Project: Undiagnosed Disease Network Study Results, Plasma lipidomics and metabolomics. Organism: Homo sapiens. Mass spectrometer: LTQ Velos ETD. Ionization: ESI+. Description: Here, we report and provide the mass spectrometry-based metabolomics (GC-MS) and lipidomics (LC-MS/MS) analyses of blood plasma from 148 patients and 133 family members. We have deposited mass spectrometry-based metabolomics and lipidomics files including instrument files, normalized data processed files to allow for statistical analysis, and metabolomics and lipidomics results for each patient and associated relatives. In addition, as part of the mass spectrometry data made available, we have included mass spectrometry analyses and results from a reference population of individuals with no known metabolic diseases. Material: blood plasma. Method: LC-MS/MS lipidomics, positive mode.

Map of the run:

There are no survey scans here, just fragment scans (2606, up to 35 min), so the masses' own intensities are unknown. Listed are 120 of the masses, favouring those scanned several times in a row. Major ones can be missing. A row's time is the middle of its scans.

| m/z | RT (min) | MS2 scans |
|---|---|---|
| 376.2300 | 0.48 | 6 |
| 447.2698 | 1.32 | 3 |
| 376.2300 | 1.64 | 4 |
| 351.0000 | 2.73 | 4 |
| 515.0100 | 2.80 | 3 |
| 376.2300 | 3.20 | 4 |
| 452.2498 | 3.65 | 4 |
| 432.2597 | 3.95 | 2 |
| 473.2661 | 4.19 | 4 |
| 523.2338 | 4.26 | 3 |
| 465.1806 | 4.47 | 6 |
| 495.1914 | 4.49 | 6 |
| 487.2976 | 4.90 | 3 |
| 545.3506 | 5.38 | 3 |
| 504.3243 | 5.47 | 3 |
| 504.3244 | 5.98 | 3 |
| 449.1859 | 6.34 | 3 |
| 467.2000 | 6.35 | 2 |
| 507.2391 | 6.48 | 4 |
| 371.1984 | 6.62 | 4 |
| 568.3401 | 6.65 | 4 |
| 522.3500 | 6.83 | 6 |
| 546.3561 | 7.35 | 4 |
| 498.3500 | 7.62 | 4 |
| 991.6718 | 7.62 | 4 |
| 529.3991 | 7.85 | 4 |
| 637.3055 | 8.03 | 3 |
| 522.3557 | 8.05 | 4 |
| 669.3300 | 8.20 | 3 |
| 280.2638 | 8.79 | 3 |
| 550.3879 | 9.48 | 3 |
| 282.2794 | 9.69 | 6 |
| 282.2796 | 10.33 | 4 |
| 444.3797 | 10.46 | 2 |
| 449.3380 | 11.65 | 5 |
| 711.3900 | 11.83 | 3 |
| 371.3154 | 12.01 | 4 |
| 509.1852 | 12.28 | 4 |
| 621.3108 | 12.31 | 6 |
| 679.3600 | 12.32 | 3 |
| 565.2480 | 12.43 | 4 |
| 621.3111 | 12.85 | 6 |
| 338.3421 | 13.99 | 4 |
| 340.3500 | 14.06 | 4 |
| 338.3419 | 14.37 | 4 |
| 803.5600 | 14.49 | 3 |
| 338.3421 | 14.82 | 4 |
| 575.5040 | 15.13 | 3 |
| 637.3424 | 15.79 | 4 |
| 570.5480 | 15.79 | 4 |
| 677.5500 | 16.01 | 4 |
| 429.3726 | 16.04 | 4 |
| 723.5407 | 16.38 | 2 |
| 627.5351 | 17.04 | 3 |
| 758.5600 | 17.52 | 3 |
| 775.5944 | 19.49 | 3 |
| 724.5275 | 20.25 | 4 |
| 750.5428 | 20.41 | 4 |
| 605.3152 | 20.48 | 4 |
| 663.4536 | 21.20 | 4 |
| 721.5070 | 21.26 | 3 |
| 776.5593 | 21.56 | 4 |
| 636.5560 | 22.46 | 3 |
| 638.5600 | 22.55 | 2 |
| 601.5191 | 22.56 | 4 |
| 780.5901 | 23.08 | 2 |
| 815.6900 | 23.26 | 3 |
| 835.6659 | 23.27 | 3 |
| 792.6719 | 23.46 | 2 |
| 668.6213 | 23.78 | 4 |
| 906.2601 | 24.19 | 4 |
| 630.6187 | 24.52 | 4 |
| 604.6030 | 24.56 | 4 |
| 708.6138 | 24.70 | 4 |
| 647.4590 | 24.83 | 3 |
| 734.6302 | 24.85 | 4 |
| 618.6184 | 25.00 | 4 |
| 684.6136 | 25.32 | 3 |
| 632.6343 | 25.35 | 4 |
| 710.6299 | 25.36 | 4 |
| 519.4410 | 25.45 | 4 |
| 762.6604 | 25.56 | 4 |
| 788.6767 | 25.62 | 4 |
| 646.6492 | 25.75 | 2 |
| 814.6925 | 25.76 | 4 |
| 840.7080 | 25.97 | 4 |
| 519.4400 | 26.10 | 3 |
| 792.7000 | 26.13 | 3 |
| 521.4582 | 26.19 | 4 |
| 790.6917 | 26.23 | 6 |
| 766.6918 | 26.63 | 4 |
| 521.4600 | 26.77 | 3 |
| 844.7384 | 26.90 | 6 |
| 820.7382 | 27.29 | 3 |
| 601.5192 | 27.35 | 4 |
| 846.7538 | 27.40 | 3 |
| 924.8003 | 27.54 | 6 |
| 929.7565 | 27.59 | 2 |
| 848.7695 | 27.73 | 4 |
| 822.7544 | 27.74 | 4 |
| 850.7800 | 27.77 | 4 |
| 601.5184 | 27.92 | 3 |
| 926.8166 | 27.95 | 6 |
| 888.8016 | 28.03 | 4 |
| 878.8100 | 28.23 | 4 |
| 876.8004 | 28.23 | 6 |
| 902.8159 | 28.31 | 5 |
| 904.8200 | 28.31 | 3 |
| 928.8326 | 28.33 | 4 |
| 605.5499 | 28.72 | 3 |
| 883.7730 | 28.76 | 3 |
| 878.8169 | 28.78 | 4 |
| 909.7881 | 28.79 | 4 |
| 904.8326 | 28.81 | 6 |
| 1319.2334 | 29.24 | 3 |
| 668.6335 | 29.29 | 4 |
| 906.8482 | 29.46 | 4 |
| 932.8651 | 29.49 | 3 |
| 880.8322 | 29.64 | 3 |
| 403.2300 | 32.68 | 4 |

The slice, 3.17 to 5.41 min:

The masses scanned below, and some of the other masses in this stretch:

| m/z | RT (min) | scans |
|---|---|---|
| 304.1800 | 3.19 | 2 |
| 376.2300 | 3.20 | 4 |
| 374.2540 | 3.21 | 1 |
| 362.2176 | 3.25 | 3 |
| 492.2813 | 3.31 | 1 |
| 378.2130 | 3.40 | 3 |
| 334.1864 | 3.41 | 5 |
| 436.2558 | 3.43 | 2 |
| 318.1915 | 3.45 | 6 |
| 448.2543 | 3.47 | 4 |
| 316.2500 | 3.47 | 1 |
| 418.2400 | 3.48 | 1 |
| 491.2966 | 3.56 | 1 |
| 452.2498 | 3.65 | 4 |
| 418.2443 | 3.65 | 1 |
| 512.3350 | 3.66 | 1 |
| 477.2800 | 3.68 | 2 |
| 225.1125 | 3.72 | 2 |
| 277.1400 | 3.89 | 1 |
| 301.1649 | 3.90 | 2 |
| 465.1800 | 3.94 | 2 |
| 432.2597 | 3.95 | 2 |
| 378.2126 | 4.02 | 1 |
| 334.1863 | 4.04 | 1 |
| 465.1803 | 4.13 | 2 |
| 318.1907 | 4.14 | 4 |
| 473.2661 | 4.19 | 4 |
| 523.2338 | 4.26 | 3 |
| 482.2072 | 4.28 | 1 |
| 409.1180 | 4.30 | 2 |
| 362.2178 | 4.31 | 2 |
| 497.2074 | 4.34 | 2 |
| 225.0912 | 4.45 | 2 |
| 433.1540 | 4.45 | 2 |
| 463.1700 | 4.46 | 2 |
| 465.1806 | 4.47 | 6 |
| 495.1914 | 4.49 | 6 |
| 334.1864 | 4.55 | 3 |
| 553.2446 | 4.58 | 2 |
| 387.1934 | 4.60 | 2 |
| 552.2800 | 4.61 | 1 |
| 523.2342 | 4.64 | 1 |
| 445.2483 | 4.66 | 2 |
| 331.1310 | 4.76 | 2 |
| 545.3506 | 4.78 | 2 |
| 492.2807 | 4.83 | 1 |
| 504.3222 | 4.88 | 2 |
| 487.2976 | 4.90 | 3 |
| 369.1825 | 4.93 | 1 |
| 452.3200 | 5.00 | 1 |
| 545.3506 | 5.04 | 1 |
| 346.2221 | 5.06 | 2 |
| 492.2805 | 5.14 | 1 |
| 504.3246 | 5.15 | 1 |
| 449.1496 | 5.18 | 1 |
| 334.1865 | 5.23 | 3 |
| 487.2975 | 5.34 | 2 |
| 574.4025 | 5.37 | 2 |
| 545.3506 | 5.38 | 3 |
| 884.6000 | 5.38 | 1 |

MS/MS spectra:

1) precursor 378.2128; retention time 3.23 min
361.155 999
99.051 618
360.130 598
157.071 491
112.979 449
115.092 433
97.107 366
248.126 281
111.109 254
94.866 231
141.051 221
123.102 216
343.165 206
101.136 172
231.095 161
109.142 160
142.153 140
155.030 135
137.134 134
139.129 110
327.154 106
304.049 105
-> Ion formula probably C17H32NO8+. This scan alone may not settle the call. Some main peaks are unassigned, so the spectrum may be mixed.

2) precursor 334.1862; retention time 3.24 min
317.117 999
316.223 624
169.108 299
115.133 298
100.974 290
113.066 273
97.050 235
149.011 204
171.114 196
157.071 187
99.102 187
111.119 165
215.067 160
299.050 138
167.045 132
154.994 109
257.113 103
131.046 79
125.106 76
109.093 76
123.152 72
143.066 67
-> Composition C15H28NO7+; not identified further. This scan alone may not settle the call. Some main peaks are unassigned, so the spectrum may be mixed.

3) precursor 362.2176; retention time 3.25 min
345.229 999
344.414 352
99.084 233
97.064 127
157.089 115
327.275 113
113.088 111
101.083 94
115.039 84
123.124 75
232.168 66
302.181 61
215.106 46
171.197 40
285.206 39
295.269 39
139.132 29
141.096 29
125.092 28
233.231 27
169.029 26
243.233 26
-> Composition C17H32NO7+; not identified further. This scan alone may not settle the call. Some main peaks are unassigned, so the spectrum may be mixed.

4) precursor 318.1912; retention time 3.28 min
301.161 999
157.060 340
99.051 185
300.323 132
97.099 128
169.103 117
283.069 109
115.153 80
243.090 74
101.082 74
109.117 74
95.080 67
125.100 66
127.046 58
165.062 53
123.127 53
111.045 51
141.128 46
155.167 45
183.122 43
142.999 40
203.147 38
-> Composition C15H28NO6+; not identified further. This scan alone may not settle the call.

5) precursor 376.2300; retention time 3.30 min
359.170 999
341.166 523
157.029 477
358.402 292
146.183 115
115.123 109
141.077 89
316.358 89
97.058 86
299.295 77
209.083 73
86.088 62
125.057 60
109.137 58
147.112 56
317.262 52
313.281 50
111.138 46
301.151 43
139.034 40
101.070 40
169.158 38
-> By mass alone: 141.077 C5H9N4O+, 115.123 C6H15N2+.

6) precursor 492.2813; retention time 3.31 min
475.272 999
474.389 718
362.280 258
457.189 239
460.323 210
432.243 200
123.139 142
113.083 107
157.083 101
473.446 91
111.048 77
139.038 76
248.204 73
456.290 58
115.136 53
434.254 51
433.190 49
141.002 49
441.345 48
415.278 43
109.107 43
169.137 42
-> Ion formula probably C23H42NO10+. This scan alone may not settle the call. Some main peaks are unassigned, so the spectrum may be mixed.

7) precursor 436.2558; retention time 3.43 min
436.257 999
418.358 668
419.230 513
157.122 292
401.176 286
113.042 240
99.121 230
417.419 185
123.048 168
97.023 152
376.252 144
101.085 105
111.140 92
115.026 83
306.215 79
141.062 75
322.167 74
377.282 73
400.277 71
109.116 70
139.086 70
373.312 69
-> Ion formula probably C20H38NO9+. This scan alone may not settle the call.

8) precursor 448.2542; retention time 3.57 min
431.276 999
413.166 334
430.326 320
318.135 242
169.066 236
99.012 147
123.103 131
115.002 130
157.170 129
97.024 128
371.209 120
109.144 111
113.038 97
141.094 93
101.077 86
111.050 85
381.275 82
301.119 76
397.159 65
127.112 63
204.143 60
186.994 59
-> By mass alone: 157.170 C9H21N2+, 127.112 C8H15O+, 113.038 C9H5+.

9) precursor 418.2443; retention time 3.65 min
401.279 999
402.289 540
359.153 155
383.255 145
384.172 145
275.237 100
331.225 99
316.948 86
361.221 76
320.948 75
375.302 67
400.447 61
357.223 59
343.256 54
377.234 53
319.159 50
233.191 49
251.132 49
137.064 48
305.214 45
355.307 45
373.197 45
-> Ion formula probably C20H36NO8+. This scan alone may not settle the call. Some main peaks are unassigned, so the spectrum may be mixed.

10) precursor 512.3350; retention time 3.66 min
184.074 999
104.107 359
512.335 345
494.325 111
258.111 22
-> A weak lead: LPC 16:0;O, C24H50NO8P, [M+H]+. Estimated probability 0.99.
Peaks: 512.335 precursor; 494.325 C24H49NO7P+ loss of H2O; 184.074 C5H15NO4P+; 104.107 C5H14NO+

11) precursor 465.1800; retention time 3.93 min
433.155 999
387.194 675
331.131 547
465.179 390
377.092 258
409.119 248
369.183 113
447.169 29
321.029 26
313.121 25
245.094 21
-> Losses from the precursor: CH4O to 433.155, C4H8 to 409.119. Candidate ion formulas, none certain: C20H35O8P2+ 0.65. If right, neutral C20H34O8P2, [M+H]+. Under C20H35O8P2+: assigned product ions: 433.155 C19H31O7P2+, 409.119 C16H27O8P2+, 377.092 C15H23O7P2+, 369.183 C19H30O5P+.

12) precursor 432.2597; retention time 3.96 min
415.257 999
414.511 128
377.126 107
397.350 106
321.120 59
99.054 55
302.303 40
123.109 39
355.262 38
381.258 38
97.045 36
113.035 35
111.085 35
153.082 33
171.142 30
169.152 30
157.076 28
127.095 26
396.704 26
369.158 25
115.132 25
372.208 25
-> Ion formula probably C21H38NO8+. This scan alone may not settle the call. Estimated probability 0.75.
Peaks: 415.257 C21H37NO7+•

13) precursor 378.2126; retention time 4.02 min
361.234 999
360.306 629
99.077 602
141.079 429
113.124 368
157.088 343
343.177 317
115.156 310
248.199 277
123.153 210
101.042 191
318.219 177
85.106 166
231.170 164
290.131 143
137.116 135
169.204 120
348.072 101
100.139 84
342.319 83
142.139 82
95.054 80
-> Losses from the precursor: H2O + NH3 to 343.177.

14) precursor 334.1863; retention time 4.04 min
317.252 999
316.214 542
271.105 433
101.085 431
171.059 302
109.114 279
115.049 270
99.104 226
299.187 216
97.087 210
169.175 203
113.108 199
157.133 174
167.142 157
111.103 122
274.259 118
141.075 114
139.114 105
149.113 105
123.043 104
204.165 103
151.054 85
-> Composition C15H28NO7+; not identified further. This scan alone may not settle the call.

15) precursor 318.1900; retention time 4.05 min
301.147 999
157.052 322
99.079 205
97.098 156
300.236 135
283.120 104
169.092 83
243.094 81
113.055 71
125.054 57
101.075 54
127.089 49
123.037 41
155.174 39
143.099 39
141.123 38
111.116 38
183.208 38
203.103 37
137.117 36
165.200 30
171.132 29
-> Composition C15H28NO6+; not identified further. This scan alone may not settle the call. Some main peaks are unassigned, so the spectrum may be mixed.

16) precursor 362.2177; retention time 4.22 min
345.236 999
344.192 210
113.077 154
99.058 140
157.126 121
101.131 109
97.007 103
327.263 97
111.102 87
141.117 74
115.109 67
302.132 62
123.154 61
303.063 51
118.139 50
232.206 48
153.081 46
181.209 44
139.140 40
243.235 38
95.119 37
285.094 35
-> Composition C17H32NO7+; not identified further. This scan alone may not settle the call. Some main peaks are unassigned, so the spectrum may be mixed.

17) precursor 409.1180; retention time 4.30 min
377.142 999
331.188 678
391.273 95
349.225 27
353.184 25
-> Likely metal adduct ion. This scan alone may not settle the call. Estimated probability 0.79.

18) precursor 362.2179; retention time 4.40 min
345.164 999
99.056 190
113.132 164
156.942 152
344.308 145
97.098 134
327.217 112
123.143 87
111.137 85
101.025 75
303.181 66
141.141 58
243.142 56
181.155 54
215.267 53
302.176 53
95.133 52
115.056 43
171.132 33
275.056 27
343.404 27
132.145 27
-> Ion formula probably C17H32NO7+. This scan alone may not settle the call. Some main peaks are unassigned, so the spectrum may be mixed.

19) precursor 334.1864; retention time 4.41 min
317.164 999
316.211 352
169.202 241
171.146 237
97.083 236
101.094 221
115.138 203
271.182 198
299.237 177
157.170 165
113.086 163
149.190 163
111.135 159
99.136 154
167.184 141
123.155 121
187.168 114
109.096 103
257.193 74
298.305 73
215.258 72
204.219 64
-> Composition C15H28NO7+; not identified further. This scan alone may not settle the call.

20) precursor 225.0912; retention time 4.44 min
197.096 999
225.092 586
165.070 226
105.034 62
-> [M+H-H2O]+ of C15H14O3; best candidate, uncertain: methyl 2-hydroxy-2,2-diphenylacetate, COC(=O)C(O)(c1ccccc1)c1ccccc1. Estimated probability 0.69.
Peaks: 225.092 precursor; 197.096 C14H13O+ loss of CO; 165.070 C13H9+ loss of C2H4O2; 105.034 C7H5O+
Possible structures for C15H14O3 [M+H-H2O]+ (probability): methyl 2-hydroxy-2,2-diphenylacetate, COC(=O)C(O)(c1ccccc1)c1ccccc1, p=69%; none of these, p=31%

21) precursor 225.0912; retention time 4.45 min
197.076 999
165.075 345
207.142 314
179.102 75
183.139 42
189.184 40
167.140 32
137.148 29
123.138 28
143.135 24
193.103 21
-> Composition C15H13O2+; not identified further. This scan alone may not settle the call. Some main peaks are unassigned, so the spectrum may be mixed.

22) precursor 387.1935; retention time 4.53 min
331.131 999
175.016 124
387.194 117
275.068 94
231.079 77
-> Losses from the precursor: C4H8 to 331.131. Candidate ion formulas, none certain: C19H32O6P+ 0.44.

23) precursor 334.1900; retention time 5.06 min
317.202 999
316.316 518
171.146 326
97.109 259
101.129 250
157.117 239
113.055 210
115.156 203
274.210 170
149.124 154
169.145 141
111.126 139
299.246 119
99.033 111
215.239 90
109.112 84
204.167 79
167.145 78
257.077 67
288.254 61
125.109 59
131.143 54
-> By mass alone: 169.145 C8H17N4+, 131.143 C8H19O+.

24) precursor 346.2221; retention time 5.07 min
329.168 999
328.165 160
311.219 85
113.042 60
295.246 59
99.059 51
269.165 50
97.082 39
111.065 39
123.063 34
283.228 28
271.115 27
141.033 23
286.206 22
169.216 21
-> Composition C17H32NO6+; not identified further. This scan alone may not settle the call. Some main peaks are unassigned, so the spectrum may be mixed.

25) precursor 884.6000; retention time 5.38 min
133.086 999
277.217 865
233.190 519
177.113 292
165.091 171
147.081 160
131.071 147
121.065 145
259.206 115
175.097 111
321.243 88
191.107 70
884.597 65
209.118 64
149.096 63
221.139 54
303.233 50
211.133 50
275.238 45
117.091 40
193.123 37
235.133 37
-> C44H86NO16+; most likely C44H82O16 as [M+NH4]+. No structure assigned. Estimated probability 0.72.
Peaks: 884.597 precursor; 321.243 C20H33O3+; 303.233 C20H31O2+; 277.217 C18H29O2+; 275.238 C19H31O+; 259.206 C18H27O+; 233.190 C16H25O+; 221.139 C10H21O5+; 211.133 C12H19O3+; 209.118 C12H17O3+; 191.107 C12H15O2+; 177.113 C8H17O4+; 175.097 C8H15O4+; 165.091 C10H13O2+; 149.096 C10H13O+; 147.081 C10H11O+; 133.086 C6H13O3+; 131.071 C6H11O3+; 121.065 C8H9O+; 117.091 C6H13O2+
Possible structures for C44H82O16 [M+NH4]+ (probability): CC(C)(C)CC(C)(C)c1ccc(OCCOCCOCCOCCOCCOCCOCCOCCOCCOCCOCCOCCOCCOCCOCCO)cc1, p=42%; CCCCCCCCc1ccc(OCCOCCOCCOCCOCCOCCOCCOCCOCCOCCOCCOCCOCCOCCOCCO)cc1, p=12%; none of these, p=46%

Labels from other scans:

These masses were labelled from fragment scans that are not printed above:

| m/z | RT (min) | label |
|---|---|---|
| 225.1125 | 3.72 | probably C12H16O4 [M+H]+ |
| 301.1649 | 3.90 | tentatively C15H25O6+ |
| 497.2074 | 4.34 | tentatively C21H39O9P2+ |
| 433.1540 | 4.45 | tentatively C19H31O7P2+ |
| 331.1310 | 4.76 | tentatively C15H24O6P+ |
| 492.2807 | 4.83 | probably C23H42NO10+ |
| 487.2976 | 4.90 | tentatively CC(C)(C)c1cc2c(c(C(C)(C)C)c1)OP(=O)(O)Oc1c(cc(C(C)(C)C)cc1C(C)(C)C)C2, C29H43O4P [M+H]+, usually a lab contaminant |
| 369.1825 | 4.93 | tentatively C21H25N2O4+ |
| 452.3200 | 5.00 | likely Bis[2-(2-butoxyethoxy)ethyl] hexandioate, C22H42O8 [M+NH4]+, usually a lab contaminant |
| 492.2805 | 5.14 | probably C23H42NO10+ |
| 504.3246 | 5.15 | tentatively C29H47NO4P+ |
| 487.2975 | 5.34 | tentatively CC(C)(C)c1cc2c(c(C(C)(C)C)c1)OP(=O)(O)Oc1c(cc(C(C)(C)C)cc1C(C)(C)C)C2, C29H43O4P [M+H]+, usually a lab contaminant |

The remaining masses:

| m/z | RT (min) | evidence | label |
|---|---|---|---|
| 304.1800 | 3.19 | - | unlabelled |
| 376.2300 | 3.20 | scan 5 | unlabelled |
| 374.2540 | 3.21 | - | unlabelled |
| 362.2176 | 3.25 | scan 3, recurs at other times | probably C17H32NO7+ (the spectrum may be mixed) (perhaps background, or a peak's tail) |
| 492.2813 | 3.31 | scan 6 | tentatively C23H42NO10+ (the spectrum may be mixed) |
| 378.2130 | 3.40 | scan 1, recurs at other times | tentatively C17H32NO8+ (the spectrum may be mixed) (perhaps background, or a peak's tail) |
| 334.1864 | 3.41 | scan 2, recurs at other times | probably C15H28NO7+ (the spectrum may be mixed) (perhaps background, or a peak's tail) |
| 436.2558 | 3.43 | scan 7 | tentatively C20H38NO9+ |
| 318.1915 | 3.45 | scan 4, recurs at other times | probably C15H28NO6+ (perhaps background, or a peak's tail) |
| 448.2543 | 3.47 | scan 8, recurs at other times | unlabelled (perhaps background, or a peak's tail) |
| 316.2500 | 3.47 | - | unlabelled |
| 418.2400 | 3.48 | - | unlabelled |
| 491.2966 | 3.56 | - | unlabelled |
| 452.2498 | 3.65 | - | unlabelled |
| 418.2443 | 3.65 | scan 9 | tentatively C20H36NO8+ (the spectrum may be mixed) |
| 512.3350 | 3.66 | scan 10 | tentatively LPC 16:0;O, C24H50NO8P [M+H]+ |
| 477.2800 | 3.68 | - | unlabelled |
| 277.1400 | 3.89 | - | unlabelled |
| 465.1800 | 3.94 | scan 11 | unlabelled |
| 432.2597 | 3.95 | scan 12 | tentatively C21H38NO8+ |
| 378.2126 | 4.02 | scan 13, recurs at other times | unlabelled (perhaps background, or a peak's tail) |
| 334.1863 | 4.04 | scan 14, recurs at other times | probably C15H28NO7+ (perhaps background, or a peak's tail) |
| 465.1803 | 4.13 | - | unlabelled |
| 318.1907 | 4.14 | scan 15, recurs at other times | probably C15H28NO6+ (the spectrum may be mixed) (perhaps background, or a peak's tail) |
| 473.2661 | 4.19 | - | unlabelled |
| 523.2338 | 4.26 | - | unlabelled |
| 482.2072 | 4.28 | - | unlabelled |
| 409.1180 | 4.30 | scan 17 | probably a metal adduct ion |
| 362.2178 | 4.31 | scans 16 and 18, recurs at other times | probably C17H32NO7+ (the spectrum may be mixed) (perhaps background, or a peak's tail) |
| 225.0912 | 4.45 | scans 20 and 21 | tentatively methyl 2-hydroxy-2,2-diphenylacetate, C15H14O3 [M+H-H2O]+ |
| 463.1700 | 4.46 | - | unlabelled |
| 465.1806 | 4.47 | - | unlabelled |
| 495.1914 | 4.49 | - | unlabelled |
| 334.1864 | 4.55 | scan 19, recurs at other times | probably C15H28NO7+ (perhaps background, or a peak's tail) |
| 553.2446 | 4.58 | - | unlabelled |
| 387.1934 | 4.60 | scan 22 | unlabelled |
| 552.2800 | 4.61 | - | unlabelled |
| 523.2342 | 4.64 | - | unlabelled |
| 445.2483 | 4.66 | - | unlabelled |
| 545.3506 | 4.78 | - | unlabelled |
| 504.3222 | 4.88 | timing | probably [M+NH4]+ of the molecule that gives 487.2976 (C29H43O4P), usually a lab contaminant |
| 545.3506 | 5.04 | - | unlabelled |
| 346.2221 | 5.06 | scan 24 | probably C17H32NO6+ (the spectrum may be mixed) |
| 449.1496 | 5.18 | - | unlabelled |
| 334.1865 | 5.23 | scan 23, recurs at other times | unlabelled (perhaps background, or a peak's tail) |
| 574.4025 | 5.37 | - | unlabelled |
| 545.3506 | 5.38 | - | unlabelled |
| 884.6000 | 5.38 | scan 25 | probably C44H82O16 [M+NH4]+ |

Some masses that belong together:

- At 4.90 min, 2 masses probably come from one molecule, tentatively CC(C)(C)c1cc2c(c(C(C)(C)C)c1)OP(=O)(O)Oc1c(cc(C(C)(C)C)cc1C(C)(C)C)C2 (C29H43O4P), usually a lab contaminant: 487.2976 [M+H]+ and 504.3222 [M+NH4]+.